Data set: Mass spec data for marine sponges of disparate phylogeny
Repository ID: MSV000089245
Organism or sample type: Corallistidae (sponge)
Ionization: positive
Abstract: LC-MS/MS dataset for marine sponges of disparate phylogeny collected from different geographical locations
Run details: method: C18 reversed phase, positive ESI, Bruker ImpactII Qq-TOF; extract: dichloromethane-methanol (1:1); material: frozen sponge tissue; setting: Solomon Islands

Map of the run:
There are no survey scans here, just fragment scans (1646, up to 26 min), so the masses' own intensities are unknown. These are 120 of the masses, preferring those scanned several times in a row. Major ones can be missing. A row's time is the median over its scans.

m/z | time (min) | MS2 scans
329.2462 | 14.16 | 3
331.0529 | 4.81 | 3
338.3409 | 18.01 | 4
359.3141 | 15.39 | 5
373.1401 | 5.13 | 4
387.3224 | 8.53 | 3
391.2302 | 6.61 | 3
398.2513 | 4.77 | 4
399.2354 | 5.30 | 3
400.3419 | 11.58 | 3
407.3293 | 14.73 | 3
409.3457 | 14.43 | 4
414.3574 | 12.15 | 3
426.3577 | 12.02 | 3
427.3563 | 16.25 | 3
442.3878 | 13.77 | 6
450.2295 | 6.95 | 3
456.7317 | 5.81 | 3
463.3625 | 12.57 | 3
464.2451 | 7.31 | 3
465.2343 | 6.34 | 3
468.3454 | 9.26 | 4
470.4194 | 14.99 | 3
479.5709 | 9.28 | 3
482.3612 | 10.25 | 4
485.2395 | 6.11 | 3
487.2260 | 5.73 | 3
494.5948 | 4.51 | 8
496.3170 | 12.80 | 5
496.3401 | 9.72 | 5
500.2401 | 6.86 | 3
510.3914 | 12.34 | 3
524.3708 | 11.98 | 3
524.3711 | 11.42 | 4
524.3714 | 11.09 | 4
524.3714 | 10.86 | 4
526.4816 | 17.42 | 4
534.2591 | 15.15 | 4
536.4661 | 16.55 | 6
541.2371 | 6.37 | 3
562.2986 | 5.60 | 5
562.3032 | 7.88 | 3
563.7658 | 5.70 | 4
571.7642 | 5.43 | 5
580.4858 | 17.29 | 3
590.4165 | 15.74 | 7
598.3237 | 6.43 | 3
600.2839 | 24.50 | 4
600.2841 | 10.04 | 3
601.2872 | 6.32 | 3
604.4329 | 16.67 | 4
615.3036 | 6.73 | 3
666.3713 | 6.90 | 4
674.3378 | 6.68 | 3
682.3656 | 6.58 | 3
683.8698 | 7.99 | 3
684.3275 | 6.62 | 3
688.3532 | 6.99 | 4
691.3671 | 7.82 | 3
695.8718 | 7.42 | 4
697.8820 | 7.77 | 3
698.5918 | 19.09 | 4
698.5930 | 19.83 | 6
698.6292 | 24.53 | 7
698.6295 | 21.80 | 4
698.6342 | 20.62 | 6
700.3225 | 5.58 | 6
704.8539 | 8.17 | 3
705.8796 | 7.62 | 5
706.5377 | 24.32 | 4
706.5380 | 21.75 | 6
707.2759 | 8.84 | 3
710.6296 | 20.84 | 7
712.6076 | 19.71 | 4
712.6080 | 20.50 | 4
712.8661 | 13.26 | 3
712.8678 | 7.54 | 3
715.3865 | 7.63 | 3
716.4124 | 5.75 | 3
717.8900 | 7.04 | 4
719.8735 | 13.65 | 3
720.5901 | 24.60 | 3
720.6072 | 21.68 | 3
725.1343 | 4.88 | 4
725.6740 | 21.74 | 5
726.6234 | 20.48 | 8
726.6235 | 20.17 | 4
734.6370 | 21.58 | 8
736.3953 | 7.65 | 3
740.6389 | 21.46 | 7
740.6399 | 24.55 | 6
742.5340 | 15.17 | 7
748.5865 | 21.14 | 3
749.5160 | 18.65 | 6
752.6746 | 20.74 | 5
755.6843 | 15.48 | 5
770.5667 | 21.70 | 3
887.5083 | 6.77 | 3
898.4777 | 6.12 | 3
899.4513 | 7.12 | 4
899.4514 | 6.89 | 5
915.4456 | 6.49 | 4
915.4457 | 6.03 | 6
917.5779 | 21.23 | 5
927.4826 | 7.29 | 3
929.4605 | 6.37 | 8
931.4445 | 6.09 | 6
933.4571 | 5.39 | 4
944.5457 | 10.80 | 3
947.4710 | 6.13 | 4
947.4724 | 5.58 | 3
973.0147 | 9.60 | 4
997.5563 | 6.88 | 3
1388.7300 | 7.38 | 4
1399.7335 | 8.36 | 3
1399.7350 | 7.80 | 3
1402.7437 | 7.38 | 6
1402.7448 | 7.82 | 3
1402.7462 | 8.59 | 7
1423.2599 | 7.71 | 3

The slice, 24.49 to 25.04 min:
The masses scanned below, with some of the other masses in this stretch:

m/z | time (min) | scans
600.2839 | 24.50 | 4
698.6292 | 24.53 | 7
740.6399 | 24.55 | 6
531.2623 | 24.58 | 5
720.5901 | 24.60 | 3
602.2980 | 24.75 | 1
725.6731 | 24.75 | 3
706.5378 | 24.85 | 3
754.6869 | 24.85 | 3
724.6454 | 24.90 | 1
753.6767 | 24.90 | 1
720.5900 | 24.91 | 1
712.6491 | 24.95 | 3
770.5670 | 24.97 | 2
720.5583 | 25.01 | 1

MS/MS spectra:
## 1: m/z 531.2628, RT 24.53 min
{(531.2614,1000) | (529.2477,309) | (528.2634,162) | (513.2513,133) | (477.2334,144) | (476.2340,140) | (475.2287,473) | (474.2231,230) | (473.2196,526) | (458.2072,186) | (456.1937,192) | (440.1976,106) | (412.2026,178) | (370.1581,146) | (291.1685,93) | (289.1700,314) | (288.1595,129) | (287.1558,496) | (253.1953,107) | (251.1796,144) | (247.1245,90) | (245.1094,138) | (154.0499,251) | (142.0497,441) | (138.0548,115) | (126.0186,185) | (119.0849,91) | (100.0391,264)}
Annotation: Losses from the precursor: H2O to 513.2513, C3H9NO2 to 440.1976. Small ions: 126.0186 C5H4NO3+, 100.0391 C4H6NO2+.

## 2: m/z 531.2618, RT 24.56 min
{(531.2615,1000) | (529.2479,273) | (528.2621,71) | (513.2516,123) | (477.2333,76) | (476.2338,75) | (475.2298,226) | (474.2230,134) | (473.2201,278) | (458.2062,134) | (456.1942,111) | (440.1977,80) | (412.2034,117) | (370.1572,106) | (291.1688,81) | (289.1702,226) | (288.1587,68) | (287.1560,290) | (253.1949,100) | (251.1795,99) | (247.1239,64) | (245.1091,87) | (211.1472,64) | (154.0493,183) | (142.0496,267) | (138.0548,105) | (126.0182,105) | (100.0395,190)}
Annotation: Losses from the precursor: H2O to 513.2516, C3H9NO2 to 440.1977. Small ions: 126.0182 C5H4NO3+, 100.0395 C4H6NO2+.

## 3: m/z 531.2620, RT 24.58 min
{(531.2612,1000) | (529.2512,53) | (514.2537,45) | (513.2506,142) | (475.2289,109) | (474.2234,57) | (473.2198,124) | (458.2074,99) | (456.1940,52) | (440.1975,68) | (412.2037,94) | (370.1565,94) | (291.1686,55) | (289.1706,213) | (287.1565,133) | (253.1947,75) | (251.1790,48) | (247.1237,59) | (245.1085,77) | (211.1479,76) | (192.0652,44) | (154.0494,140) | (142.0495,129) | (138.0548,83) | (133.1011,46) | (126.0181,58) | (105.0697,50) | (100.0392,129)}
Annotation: Losses from the precursor: H2O to 513.2506, C3H9NO2 to 440.1975. Small ions: 133.1011 C10H13+, 126.0181 C5H4NO3+, 105.0697 C8H9+, 100.0392 C4H6NO2+.

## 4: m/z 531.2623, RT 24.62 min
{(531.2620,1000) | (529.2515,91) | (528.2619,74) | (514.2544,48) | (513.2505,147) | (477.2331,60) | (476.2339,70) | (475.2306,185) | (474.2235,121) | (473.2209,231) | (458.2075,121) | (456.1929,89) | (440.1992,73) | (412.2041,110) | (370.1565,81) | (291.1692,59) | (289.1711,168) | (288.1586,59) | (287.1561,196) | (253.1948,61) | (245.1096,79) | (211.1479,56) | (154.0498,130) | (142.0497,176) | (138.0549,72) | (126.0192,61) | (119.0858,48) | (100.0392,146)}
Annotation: Losses from the precursor: H2O to 513.2505, C3H9NO2 to 440.1992. Small ions: 100.0392 C4H6NO2+.

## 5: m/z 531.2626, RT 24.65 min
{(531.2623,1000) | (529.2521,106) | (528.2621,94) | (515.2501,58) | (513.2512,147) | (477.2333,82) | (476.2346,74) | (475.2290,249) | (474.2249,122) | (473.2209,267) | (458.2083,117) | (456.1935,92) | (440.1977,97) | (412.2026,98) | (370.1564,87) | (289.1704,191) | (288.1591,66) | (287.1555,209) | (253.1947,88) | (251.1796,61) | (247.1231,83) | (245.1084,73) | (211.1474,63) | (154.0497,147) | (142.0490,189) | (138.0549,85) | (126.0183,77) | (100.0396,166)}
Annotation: Losses from the precursor: H2O to 513.2512, C3H9NO2 to 440.1977. Small ions: 126.0183 C5H4NO3+, 100.0396 C4H6NO2+.

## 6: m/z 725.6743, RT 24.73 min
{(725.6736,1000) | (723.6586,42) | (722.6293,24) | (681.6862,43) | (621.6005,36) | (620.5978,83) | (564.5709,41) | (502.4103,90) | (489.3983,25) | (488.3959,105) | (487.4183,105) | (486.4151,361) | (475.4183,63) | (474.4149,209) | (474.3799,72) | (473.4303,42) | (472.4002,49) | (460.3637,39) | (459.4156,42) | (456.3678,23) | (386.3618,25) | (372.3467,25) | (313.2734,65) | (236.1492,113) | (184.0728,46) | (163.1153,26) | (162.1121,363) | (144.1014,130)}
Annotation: Losses from the precursor: CO2 to 681.6862. Ranked ion formulas (unconfirmed): C44H89N2O5+ 0.28.

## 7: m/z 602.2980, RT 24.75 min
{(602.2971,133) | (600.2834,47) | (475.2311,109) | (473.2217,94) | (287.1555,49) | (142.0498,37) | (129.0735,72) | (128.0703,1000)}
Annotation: Ranked ion formulas (unconfirmed): C29H48NO10S+ 0.14.

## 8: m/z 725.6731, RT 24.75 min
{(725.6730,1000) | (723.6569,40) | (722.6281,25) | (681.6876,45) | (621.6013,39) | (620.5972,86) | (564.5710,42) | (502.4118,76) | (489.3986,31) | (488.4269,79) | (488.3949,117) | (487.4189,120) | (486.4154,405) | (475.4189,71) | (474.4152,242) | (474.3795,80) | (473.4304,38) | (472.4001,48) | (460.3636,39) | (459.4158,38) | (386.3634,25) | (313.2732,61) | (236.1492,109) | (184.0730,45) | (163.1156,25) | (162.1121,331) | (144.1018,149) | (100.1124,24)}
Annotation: Small ions: 100.1124 C6H14N+. Ranked ion formulas (unconfirmed): C44H89N2O5+ 0.09.

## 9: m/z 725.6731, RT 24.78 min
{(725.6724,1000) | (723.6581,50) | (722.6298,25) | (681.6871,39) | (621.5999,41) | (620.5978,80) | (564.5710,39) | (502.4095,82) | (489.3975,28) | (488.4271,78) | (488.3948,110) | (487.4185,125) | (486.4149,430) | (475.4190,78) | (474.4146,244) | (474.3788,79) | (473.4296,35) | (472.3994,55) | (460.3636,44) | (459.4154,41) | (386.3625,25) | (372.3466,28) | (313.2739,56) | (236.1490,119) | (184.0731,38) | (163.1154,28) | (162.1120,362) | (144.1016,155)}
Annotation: Ranked ion formulas (unconfirmed): C44H89N2O5+ 0.09.

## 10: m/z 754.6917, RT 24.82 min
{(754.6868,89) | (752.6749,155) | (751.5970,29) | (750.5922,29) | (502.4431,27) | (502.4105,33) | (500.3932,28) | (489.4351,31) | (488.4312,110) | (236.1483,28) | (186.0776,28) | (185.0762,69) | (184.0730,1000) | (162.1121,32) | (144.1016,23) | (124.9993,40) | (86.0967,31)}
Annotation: Ranked ion formulas (unconfirmed): C46H92NO6+ 0.83. Top candidate: [M+NH4]+ of C46H88O6.

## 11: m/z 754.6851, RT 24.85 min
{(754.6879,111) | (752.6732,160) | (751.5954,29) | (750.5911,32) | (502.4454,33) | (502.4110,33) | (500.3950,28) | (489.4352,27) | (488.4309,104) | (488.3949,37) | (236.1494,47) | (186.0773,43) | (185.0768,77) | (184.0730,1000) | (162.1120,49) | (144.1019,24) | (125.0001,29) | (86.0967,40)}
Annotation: Ranked ion formulas (unconfirmed): C46H92NO6+ 0.15.

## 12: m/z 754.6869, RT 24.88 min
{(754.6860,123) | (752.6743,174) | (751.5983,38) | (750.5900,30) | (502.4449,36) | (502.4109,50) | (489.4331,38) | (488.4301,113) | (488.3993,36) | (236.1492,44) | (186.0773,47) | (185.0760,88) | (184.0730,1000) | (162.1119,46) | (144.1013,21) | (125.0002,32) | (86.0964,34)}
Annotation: Ranked ion formulas (unconfirmed): C46H92NO6+ 0.27.

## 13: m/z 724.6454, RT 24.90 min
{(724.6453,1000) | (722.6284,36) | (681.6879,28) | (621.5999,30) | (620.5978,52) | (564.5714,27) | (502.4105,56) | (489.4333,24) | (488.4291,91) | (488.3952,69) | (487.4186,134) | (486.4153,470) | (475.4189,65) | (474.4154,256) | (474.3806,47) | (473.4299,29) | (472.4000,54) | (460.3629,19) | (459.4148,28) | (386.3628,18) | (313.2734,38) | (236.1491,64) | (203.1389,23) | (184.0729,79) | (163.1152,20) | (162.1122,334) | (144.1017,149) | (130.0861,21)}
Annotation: Best ion formula, uncertain: C44H86NO6+.
Peak formulas, by exact mass:
  m/z 130.0861 C6H12NO2+
  m/z 144.1017 C7H14NO2+
  m/z 162.1122 C7H16NO3+
  m/z 236.1491 C10H22NO5+
  m/z 313.2734 C19H37O3+
  m/z 472.4000 C27H54NO5+
  m/z 474.3806 C26H52NO6+
  m/z 474.4154 C27H56NO5+
  m/z 486.4153 C28H56NO5+
  m/z 488.3952 C27H54NO6+
  m/z 488.4291 C28H58NO5+
  m/z 502.4105 C28H56NO6+
  m/z 564.5714 C37H74NO2+
  m/z 620.5978 C40H78NO3+
  m/z 724.6453 precursor

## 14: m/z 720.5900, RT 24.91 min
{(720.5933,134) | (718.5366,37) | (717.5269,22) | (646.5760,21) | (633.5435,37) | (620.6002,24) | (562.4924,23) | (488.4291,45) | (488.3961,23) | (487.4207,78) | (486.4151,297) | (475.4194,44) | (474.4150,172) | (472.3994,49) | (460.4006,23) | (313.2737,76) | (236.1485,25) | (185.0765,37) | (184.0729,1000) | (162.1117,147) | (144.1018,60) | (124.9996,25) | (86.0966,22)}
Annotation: ether phosphatidylcholine; PC O-32:0; C40H82NO7P; [M+H]+.
Peak formulas, by exact mass:
  m/z 144.1018 C7H14NO2+
  m/z 162.1117 C7H16NO3+
  m/z 313.2737 C19H37O3+
  m/z 720.5933 precursor

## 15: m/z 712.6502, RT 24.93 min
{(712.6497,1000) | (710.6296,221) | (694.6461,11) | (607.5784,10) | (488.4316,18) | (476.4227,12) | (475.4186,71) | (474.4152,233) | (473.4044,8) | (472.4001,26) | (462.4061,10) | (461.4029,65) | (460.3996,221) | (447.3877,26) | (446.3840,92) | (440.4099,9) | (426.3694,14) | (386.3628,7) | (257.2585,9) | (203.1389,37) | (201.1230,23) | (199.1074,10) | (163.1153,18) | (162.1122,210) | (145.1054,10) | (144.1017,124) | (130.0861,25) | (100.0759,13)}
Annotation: Ranked ion formulas (unconfirmed): C43H86NO6+ 0.14.

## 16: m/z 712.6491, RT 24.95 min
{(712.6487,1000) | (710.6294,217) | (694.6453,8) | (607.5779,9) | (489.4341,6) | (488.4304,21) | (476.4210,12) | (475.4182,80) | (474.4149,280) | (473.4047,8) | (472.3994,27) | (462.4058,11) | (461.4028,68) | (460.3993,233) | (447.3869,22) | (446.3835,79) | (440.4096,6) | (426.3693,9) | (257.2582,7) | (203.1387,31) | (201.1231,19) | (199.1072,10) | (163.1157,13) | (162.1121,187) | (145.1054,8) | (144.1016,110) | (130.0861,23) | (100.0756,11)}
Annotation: Ranked ion formulas (unconfirmed): C43H86NO6+ 0.19.

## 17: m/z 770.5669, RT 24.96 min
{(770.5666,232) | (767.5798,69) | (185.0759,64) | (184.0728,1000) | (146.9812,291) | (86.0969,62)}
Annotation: Ion C43H81NO8P+, likely [M+H]+ of C43H80NO8P; structure open. This scan alone may not settle the call.
Peak formulas, by exact mass:
  m/z 86.0969 C5H12N+
  m/z 770.5666 precursor

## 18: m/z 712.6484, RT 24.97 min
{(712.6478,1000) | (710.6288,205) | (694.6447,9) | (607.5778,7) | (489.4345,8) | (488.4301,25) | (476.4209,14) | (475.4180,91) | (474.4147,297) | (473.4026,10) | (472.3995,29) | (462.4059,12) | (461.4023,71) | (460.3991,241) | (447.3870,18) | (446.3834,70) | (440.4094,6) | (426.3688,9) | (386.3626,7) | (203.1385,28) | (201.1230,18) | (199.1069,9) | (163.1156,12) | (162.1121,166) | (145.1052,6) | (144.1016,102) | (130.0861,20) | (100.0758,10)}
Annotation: Ranked ion formulas (unconfirmed): C43H86NO6+ 0.35.

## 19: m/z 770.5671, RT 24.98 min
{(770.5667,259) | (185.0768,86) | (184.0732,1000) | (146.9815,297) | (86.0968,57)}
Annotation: Ion C43H81NO8P+, likely [M+H]+ of C43H80NO8P; structure open. This scan alone may not settle the call.
Peak formulas, by exact mass:
  m/z 86.0968 C5H12N+
  m/z 770.5667 precursor

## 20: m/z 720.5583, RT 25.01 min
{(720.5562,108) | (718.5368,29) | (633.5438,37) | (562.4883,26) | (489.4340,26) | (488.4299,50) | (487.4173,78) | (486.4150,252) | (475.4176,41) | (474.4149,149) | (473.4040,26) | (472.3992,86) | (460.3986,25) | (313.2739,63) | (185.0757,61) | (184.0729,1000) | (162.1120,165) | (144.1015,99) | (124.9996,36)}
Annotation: Ion C39H79NO8P+, likely [M+H]+ of C39H78NO8P; structure open.
Peak formulas, by exact mass:
  m/z 144.1015 C7H14NO2+
  m/z 162.1120 C7H16NO3+
  m/z 313.2739 C19H37O3+
  m/z 472.3992 C27H54NO5+
  m/z 474.4149 C27H56NO5+
  m/z 486.4150 C28H56NO5+
  m/z 488.4299 C28H58NO5+
  m/z 720.5562 precursor

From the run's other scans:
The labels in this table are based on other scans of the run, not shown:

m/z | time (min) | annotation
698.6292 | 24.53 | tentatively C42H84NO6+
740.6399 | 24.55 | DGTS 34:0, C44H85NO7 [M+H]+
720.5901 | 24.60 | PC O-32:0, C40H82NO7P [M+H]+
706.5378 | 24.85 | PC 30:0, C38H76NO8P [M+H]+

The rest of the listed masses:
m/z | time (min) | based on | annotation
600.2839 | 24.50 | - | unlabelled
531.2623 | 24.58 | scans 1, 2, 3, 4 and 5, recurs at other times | unlabelled (perhaps background, or a peak's tail)
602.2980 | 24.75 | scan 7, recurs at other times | unlabelled (perhaps background, or a peak's tail)
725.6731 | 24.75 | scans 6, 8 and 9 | unlabelled
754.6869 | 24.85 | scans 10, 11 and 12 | unlabelled
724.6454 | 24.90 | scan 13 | tentatively C44H86NO6+
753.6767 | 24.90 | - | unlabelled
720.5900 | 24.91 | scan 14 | PC O-32:0, C40H82NO7P [M+H]+
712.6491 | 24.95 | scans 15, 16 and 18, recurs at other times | unlabelled (perhaps background, or a peak's tail)
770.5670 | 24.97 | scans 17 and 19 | probably C43H80NO8P [M+H]+
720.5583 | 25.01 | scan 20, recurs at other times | probably C39H78NO8P [M+H]+ (perhaps background, or a peak's tail)